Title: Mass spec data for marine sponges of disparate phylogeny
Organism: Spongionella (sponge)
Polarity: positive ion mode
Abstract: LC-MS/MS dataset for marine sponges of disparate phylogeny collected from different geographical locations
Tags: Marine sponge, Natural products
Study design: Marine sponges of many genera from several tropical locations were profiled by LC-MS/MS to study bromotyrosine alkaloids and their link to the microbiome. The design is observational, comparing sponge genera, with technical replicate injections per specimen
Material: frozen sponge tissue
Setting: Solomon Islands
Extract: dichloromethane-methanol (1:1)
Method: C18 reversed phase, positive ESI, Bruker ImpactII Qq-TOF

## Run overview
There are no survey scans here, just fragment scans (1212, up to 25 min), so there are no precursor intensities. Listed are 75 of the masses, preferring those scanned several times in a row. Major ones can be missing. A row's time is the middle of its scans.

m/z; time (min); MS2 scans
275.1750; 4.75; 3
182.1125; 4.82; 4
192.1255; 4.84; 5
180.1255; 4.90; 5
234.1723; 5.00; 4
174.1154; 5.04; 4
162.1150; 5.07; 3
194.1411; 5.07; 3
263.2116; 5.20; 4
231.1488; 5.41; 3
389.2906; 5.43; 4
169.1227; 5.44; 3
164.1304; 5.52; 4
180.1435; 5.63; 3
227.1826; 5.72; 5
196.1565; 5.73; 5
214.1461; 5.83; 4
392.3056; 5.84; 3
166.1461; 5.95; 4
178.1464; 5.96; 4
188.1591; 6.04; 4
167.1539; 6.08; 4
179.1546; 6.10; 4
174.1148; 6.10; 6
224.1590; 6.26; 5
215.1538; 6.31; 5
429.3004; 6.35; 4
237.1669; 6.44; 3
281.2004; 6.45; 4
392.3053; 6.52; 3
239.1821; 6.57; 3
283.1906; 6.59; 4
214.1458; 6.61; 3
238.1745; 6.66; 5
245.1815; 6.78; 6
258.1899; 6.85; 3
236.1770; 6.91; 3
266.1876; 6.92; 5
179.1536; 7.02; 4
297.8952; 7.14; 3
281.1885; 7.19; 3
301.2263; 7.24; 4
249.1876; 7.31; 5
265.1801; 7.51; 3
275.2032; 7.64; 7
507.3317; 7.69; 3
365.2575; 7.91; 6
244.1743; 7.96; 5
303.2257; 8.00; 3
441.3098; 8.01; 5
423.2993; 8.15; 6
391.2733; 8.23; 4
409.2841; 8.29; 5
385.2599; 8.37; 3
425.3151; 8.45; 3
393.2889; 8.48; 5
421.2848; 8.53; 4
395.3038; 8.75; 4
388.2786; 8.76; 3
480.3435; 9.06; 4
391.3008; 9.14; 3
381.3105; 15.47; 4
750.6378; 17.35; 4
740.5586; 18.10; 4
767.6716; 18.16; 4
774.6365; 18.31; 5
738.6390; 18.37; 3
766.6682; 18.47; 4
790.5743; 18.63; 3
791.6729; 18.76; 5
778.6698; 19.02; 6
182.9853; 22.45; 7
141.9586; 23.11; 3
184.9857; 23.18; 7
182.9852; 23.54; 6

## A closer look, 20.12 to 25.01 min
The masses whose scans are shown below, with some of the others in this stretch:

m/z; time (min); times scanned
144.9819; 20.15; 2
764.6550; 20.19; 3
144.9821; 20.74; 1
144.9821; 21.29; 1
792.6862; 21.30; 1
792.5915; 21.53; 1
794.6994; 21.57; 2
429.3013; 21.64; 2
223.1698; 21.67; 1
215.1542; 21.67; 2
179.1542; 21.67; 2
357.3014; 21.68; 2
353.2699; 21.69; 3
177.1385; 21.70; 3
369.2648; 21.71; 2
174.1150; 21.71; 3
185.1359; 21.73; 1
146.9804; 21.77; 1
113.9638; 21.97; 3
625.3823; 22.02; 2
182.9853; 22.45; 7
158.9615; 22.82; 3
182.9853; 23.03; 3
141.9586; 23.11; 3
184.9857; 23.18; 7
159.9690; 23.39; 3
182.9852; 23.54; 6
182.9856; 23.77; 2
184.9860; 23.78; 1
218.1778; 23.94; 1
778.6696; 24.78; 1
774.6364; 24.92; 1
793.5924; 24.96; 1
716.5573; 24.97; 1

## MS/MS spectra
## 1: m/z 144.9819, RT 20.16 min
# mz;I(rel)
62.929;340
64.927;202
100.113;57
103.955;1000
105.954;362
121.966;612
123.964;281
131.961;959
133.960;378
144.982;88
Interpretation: Reads as inorganic or metal-containing ion.

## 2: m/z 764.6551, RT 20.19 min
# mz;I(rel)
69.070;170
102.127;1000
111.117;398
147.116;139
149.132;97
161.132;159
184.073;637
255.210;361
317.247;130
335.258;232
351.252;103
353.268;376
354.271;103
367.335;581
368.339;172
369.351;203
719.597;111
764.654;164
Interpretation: Mass differences fit C2H7N to 719.597. By mass alone: 161.132 C12H17+, 149.132 C11H17+, 147.116 C11H15+, 111.117 C8H15+, 102.127 C6H16N+, 69.070 C5H9+.

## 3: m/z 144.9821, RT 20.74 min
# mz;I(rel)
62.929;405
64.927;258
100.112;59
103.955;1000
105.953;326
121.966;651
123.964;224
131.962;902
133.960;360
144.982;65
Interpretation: Reads as inorganic or metal-containing ion.

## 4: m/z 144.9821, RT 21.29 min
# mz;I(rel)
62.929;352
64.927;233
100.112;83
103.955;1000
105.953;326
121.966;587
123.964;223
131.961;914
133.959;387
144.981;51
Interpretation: Reads as inorganic or metal-containing ion.

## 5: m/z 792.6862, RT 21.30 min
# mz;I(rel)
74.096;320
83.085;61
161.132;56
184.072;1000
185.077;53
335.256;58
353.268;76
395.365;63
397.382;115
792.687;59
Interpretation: By mass alone: 83.085 C6H11+, 74.096 C4H12N+.

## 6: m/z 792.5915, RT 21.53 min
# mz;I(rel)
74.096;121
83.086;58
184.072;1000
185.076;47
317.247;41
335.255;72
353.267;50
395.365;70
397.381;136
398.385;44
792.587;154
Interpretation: ether phosphatidylcholine; PC O-38:6; C46H82NO7P; [M+H]+.
Peak formulas, by exact mass: 792.587: C46H83NO7P+ precursor | 397.381: C29H49+ | 395.365: C29H47+ | 353.267: C21H37O4+ | 335.255: C21H35O3+ | 317.247: C21H33O2+ | 184.072: C5H15NO4P+ | 83.086: C6H11+ | 74.096: C4H12N+

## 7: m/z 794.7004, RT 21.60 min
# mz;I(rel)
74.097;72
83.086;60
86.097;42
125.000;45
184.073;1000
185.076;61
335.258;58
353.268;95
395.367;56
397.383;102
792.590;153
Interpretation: By mass alone: 83.086 C6H11+, 74.097 C4H12N+.

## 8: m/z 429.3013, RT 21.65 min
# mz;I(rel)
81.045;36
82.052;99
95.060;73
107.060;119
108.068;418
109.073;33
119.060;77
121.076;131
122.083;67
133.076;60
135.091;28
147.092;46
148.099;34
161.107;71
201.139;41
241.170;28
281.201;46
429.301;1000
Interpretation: By mass alone: 95.060 C5H7N2+, 81.045 C4H5N2+. Formula candidates: C28H37N4+ 0.18.

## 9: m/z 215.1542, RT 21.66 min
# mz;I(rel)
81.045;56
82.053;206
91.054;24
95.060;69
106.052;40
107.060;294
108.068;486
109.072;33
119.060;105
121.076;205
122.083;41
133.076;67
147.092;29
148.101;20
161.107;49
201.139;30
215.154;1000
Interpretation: C14H19N2+; most likely C14H18N2 as [M+H]+. No structure assigned.
Peak formulas, by exact mass: 215.154: C14H19N2+ precursor | 201.139: C13H17N2+ | 119.060: C7H7N2+ | 107.060: C6H7N2+ | 95.060: C5H7N2+ | 91.054: C7H7+ | 81.045: C4H5N2+

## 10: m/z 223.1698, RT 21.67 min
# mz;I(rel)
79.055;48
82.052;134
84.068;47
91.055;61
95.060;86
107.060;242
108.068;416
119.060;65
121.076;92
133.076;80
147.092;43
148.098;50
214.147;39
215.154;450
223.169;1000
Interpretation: By mass alone: 91.055 C7H7+, 79.055 C6H7+.

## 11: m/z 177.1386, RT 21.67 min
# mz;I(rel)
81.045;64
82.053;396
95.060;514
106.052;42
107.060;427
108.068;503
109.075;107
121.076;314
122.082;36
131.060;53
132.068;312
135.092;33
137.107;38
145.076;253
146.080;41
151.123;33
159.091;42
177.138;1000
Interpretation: The ion is C11H17N2+.
Peak formulas, by exact mass: 177.138: C11H17N2+ precursor | 151.123: C9H15N2+ | 137.107: C8H13N2+ | 109.075: C6H9N2+ | 107.060: C6H7N2+ | 95.060: C5H7N2+ | 81.045: C4H5N2+

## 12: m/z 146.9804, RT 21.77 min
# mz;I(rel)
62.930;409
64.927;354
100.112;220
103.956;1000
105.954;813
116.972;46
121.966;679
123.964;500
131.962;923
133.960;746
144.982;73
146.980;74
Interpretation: Reads as inorganic or metal-containing ion.

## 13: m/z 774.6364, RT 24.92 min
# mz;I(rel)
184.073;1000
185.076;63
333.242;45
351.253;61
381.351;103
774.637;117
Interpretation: ether phosphatidylcholine; PC O-36:1; C44H88NO7P; [M+H]+.
Peak formulas, by exact mass: 774.637: C44H89NO7P+ precursor | 381.351: C28H45+ | 351.253: C21H35O4+ | 333.242: C21H33O3+ | 184.073: C5H15NO4P+

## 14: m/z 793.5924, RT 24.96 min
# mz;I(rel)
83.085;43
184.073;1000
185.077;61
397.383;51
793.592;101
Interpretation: A weak lead: PC O-38:6, C46H82NO7P, [M+H]+. What was isolated is the M+1 isotope of that ion.

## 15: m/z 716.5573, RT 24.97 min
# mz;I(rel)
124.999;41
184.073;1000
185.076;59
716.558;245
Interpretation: C40H79NO7P+; most likely C40H78NO7P as [M+H]+. No structure assigned. Class: Glycerophospholipids.
Peak formulas, by exact mass: 716.558: C40H79NO7P+ precursor | 184.073: C5H15NO4P+ | 124.999: C2H6O4P+

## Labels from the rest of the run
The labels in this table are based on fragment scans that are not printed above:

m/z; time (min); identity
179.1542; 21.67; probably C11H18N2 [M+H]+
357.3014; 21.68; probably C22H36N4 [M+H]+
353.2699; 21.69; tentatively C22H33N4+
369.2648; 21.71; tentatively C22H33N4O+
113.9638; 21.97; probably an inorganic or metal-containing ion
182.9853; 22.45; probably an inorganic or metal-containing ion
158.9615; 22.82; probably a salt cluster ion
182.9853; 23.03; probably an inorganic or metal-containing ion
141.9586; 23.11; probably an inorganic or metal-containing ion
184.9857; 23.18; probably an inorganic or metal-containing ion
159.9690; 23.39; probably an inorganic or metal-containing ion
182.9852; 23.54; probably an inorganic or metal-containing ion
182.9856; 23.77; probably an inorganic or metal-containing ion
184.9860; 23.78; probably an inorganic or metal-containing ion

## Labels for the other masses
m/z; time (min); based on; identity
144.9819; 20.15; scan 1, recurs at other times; probably an inorganic or metal-containing ion (perhaps background, or a peak's tail)
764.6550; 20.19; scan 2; unassigned
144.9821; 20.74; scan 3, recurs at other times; probably an inorganic or metal-containing ion (perhaps background, or a peak's tail)
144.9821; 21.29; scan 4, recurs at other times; probably an inorganic or metal-containing ion (perhaps background, or a peak's tail)
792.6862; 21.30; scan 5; unassigned
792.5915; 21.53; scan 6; PC O-38:6, C46H82NO7P [M+H]+
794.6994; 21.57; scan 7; unassigned
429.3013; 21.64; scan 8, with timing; probably [2M+H]+ of the molecule that gives 215.1542 (C14H18N2)
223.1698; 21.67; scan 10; unassigned
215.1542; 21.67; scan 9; probably C14H18N2 [M+H]+
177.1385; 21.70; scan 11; C11H17N2+
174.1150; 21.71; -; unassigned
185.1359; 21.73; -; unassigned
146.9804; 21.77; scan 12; probably an inorganic or metal-containing ion
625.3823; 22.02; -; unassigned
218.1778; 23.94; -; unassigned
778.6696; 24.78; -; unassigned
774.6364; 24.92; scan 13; PC O-36:1, C44H88NO7P [M+H]+
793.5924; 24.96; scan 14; perhaps an isotope peak of C46H83NO7P+
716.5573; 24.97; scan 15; probably C40H78NO7P [M+H]+

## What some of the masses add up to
- At 21.67 min, 2 masses probably come from one molecule, C14H18N2: 215.1542 [M+H]+ and 429.3013 [2M+H]+.